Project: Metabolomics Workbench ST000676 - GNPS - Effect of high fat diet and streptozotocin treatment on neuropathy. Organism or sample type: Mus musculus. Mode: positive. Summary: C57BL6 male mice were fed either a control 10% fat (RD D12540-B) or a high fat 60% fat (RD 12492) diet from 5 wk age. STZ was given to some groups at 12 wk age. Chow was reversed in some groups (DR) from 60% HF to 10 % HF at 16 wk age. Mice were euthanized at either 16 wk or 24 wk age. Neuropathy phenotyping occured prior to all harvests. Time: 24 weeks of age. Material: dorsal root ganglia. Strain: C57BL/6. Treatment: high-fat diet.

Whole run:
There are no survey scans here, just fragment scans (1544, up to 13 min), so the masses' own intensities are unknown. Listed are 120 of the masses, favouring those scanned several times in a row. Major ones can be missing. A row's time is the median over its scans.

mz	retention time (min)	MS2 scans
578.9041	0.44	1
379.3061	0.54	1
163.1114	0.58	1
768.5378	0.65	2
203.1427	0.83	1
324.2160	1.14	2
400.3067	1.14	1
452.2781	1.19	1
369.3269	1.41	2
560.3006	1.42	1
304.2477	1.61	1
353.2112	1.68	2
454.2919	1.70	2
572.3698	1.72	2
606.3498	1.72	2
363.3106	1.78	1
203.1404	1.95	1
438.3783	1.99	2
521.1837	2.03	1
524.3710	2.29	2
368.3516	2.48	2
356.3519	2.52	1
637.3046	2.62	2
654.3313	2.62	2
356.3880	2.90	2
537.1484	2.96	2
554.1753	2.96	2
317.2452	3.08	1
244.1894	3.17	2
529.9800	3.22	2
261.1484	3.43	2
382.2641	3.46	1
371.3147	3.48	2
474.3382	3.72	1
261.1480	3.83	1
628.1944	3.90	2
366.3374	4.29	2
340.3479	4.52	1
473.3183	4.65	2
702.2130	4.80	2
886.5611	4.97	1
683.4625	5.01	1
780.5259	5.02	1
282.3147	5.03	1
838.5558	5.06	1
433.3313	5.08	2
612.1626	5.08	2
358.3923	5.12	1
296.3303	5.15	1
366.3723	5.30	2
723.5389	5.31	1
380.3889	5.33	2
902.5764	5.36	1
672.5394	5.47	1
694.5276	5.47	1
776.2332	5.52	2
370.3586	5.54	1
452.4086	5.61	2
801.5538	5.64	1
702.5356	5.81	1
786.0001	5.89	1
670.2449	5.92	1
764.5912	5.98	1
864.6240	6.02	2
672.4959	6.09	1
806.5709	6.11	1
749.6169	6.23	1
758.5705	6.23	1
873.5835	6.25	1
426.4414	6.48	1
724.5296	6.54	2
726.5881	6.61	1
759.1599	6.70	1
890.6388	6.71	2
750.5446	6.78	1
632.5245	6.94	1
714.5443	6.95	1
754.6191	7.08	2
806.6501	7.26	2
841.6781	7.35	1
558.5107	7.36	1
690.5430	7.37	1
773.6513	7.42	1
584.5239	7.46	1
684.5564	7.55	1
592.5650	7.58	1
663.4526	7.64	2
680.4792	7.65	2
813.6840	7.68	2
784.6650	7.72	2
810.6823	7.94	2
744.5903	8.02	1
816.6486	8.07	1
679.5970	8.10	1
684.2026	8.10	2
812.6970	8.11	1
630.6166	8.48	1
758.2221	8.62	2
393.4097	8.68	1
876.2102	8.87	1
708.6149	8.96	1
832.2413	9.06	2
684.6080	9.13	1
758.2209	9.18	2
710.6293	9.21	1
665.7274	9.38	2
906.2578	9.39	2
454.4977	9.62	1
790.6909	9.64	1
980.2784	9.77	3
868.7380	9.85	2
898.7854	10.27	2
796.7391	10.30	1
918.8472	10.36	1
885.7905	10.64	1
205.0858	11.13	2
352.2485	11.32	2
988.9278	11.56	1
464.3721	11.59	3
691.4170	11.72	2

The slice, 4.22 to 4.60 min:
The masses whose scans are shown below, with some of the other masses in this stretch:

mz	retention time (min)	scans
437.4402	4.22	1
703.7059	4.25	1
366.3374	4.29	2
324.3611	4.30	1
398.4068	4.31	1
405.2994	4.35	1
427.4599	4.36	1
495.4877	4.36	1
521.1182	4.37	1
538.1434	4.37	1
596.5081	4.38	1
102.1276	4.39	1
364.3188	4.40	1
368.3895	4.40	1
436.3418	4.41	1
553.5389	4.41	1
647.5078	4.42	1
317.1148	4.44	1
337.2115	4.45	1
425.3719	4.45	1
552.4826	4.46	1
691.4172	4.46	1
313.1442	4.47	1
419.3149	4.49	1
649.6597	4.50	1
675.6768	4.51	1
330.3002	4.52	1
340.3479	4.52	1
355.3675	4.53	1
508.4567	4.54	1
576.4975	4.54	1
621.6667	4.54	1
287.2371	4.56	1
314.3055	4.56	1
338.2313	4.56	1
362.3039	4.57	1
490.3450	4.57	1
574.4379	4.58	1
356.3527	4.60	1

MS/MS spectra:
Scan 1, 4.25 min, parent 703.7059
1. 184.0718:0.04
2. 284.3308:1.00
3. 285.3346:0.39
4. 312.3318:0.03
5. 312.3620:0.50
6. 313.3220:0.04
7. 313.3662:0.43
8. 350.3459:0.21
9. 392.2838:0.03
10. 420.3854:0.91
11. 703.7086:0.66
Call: Ranked ion formulas (unconfirmed): C46H91N2O2+ 0.39.

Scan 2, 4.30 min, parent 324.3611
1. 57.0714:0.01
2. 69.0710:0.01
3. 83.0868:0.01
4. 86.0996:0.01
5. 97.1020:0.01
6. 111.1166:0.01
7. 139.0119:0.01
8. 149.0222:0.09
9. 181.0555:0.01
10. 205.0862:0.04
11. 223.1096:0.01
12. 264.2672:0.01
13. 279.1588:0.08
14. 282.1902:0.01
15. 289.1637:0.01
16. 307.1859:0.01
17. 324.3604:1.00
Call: Ion formula probably C22H46N+. This spectrum alone may not be enough to confirm it.

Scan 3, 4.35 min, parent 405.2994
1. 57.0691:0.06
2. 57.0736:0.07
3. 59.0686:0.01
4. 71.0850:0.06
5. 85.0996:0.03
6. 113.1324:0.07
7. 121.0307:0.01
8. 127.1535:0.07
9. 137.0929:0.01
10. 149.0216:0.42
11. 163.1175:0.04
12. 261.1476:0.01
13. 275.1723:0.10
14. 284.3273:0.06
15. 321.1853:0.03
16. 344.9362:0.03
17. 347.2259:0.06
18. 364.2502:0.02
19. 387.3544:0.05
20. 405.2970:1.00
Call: Ion formula C25H41O4+; adduct and structure open.

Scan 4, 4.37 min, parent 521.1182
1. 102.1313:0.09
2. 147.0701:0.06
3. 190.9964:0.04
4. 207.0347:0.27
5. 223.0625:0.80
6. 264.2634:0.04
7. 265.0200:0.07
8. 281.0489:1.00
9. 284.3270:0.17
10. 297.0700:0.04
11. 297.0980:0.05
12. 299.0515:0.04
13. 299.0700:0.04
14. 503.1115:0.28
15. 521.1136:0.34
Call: Likely siloxane background ion.

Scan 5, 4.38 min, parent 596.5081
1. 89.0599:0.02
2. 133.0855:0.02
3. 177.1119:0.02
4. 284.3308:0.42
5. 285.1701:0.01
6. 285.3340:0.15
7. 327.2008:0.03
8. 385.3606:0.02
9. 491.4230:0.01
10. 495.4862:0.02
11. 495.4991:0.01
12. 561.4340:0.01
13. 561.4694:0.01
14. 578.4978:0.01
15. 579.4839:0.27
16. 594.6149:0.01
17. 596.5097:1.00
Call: Ion formula probably C32H70NO8+.
Peaks: 284.3308 C19H42N+ | 327.2008 C14H31O8+ | 579.4839 C32H67O8+ | 596.5097 C32H70NO8+ (precursor)

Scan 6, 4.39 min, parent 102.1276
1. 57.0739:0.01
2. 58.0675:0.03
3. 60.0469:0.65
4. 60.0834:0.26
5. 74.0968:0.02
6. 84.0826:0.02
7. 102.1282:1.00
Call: Ion formula probably C6H16N+.

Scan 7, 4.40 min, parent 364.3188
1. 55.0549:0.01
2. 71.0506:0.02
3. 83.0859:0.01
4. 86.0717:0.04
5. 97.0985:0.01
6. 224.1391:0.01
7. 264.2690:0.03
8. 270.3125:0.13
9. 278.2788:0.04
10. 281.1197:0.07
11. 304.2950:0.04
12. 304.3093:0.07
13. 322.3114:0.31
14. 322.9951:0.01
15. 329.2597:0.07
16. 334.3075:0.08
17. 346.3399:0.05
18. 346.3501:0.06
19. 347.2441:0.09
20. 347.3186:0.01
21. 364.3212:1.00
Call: Ion formula probably C23H42NO2+. A better scan would help confirm this.

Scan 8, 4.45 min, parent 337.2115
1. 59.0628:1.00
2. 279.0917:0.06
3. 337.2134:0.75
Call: Ion formula probably C18H29N2O4+.

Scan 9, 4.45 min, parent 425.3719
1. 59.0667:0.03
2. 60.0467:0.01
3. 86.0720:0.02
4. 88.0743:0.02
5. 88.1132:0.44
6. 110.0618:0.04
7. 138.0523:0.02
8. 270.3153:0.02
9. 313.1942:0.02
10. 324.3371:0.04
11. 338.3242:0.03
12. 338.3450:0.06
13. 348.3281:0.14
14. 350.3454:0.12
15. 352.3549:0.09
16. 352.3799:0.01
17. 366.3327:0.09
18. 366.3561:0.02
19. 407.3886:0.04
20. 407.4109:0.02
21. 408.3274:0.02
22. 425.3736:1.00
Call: Fragments with one fitting formula: 88.1132 C5H14N+. Ranked ion formulas (unconfirmed): C25H49N2O3+ 0.14.

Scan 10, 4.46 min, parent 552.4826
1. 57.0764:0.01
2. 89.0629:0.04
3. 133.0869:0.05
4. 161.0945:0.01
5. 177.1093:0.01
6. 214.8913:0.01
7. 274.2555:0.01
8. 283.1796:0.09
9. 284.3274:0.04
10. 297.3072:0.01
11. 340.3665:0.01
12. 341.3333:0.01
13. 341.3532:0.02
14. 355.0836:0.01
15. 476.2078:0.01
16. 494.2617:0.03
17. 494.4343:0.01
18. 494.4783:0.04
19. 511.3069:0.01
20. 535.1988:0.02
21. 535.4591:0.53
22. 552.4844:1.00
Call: Likely formula C30H62O7 ([M+NH4]+, ion C30H66NO7+). A better scan would help confirm this.
Structure candidates for C30H62O7 [M+NH4]+, most likely first: CCCCCCCCCCCCCCCCCCOCCOCCOCCOCCOCCOCCO: 0.39 | none of these: 0.61
Peaks: 535.4591 C30H63O7+ | 552.4844 C30H66NO7+ (precursor)

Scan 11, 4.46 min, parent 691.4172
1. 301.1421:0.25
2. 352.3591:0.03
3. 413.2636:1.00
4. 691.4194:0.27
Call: Ion formula probably C40H60NaO8+.
Peaks: 413.2636 C24H38NaO4+ | 691.4194 C40H60NaO8+ (precursor)

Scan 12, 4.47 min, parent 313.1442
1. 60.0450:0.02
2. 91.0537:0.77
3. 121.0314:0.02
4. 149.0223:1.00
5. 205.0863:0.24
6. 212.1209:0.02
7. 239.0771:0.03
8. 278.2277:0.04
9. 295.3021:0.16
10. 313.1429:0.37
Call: [M+H]+ of C19H20O4; probably Benzyl butyl phthalate, CCCCOC(=O)c1ccccc1C(=O)OCc1ccccc1 or a near isomer. Likely class: Benzene and substituted derivatives.
Peaks: 91.0537 C7H7+ | 149.0223 C8H5O3+ | 205.0863 C12H13O3+ | 313.1429 C19H21O4+ (precursor)

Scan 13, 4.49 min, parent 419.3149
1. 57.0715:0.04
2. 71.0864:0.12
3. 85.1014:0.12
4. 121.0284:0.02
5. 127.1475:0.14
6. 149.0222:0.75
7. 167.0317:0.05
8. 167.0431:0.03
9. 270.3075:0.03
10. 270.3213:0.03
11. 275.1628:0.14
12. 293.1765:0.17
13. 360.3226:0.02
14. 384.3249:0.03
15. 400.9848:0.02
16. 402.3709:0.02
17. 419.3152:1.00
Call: [M+H]+ of C26H42O4; probably Diisononyl phthalate, CC(C)CCCCCCOC(=O)c1ccccc1C(=O)OCCCCCCC(C)C or a near isomer. Likely class: Benzene and substituted derivatives.
Peaks: 71.0864 C5H11+ | 85.1014 C6H13+ | 127.1475 C9H19+ | 149.0222 C8H5O3+ | 275.1628 C17H23O3+ | 293.1765 C17H25O4+ | 419.3152 C26H43O4+ (precursor)

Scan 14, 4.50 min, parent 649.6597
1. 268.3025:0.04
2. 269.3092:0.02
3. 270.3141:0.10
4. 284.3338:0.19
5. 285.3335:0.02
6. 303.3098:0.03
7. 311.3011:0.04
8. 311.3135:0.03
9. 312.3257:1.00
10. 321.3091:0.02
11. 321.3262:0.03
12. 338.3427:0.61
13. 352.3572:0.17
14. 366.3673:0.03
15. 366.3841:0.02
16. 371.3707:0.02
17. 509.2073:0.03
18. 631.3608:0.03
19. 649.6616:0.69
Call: Ion formula probably C42H85N2O2+.
Peaks: 270.3141 C18H40N+ | 312.3257 C20H42NO+ | 338.3427 C22H44NO+ | 352.3572 C23H46NO+ | 649.6616 C42H85N2O2+ (precursor)

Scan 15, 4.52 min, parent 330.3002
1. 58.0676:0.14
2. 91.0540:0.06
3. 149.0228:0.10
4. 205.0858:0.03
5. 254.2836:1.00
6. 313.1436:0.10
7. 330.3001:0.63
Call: Ion formula probably C19H40NO3+.
Peaks: 91.0540 C7H7+ | 254.2836 C17H36N+ | 330.3001 C19H40NO3+ (precursor)

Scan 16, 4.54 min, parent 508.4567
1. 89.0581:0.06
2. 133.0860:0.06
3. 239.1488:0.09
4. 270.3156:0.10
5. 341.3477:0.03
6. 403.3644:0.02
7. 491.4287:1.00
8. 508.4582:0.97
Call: [M+NH4]+ of C28H58O6; a weak lead is 2-[2-[2-[2-(2-octadecoxyethoxy)ethoxy]ethoxy]ethoxy]ethanol, CCCCCCCCCCCCCCCCCCOCCOCCOCCOCCOCCO or something close to it. Likely class: Organooxygen compounds.
Peaks: 239.1488 C10H23O6+ | 270.3156 C18H40N+ | 491.4287 C28H59O6+ | 508.4582 C28H62NO6+ (precursor)

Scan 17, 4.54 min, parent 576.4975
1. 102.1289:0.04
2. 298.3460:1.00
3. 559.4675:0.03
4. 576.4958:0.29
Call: Ion formula C36H66NO4+; adduct and structure open. A better scan would help confirm this.
Peaks: 298.3460 C20H44N+ | 576.4958 C36H66NO4+ (precursor)

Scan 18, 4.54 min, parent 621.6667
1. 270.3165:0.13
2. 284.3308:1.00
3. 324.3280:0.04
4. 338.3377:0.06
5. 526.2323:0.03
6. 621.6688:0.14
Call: Ion formula probably C41H85N2O+.
Peaks: 270.3165 C18H40N+ | 284.3308 C19H42N+ | 324.3280 C21H42NO+ | 621.6688 C41H85N2O+ (precursor)

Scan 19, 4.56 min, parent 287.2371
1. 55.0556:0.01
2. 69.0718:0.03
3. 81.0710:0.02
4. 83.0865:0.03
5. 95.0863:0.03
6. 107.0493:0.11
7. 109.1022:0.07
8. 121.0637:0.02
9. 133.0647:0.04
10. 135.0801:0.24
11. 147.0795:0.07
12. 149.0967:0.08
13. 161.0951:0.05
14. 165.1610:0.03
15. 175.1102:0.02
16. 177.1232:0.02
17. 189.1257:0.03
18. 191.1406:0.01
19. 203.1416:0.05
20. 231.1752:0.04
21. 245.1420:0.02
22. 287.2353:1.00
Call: Likely formula C20H30O ([M+H]+, ion C20H31O+).
Peaks: 81.0710 C6H9+ | 83.0865 C6H11+ | 95.0863 C7H11+ | 107.0493 C7H7O+ | 109.1022 C8H13+ | 121.0637 C8H9O+ | 133.0647 C9H9O+ | 135.0801 C9H11O+ | 147.0795 C10H11O+ | 149.0967 C10H13O+ | 161.0951 C11H13O+ | 203.1416 C14H19O+ | 231.1752 C16H23O+ | 287.2353 C20H31O+ (precursor)

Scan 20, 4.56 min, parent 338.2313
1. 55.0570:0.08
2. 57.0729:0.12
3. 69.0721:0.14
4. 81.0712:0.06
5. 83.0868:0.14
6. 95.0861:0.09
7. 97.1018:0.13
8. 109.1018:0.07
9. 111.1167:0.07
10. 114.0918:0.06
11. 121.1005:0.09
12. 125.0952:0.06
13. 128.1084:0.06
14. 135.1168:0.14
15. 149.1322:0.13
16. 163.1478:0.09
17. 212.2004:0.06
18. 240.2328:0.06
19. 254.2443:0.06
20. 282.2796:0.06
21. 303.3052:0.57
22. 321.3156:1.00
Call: Likely formula C17H33NO4 ([M+Na]+, ion C17H33NNaO4+).

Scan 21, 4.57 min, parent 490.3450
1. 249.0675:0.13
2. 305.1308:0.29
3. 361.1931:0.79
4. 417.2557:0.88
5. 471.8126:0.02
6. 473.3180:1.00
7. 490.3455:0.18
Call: Ion formula probably C29H49NO3P+.
Peaks: 249.0675 C13H14O3P+ | 305.1308 C17H22O3P+ | 361.1931 C21H30O3P+ | 417.2557 C25H38O3P+ | 473.3180 C29H46O3P+ | 490.3455 C29H49NO3P+ (precursor)

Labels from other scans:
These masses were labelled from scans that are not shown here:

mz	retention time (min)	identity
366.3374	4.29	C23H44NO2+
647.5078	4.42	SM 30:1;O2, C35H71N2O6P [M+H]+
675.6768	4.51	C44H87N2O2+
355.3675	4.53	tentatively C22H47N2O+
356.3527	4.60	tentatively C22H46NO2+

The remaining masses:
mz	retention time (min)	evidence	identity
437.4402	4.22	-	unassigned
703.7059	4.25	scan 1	unassigned
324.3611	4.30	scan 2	tentatively C22H46N+
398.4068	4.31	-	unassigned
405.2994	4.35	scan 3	probably C25H41O4+
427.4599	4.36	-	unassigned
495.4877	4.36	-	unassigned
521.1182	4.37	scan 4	probably a siloxane background ion
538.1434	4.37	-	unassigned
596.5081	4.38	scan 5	tentatively C32H70NO8+
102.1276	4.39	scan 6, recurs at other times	tentatively C6H16N+ (perhaps background, or a peak's tail)
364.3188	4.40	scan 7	tentatively C23H42NO2+
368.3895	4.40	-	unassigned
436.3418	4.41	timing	probably [M+NH4]+ of the molecule that gives 419.3149 (likely Diisononyl phthalate or an isomer), usually a lab contaminant
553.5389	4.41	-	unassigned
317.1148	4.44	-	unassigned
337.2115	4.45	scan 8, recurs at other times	tentatively C18H29N2O4+ (perhaps background, or a peak's tail)
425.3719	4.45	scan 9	unassigned
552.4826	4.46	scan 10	probably C30H62O7 [M+NH4]+
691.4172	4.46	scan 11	tentatively C40H60NaO8+
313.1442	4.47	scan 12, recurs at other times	likely Benzyl butyl phthalate or an isomer, C19H20O4 [M+H]+, usually a lab contaminant (perhaps background, or a peak's tail)
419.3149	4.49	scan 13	likely Diisononyl phthalate or an isomer, C26H42O4 [M+H]+, usually a lab contaminant
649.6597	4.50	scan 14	tentatively C42H85N2O2+
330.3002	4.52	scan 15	tentatively C19H40NO3+
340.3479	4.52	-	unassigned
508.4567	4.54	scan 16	tentatively 2-[2-[2-[2-(2-octadecoxyethoxy)ethoxy]ethoxy]ethoxy]ethanol or an isomer, C28H58O6 [M+NH4]+, usually a lab contaminant
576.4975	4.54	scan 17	probably C36H66NO4+
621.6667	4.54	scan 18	tentatively C41H85N2O+
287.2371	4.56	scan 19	probably C20H30O [M+H]+
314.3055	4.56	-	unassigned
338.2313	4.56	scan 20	probably C17H33NO4 [M+Na]+
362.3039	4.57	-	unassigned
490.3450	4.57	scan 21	tentatively C29H49NO3P+
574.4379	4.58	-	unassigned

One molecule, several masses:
- At 4.49 min, 2 masses probably come from one molecule, likely Diisononyl phthalate or an isomer (C26H42O4), usually a lab contaminant: 419.3149 [M+H]+ and 436.3418 [M+NH4]+.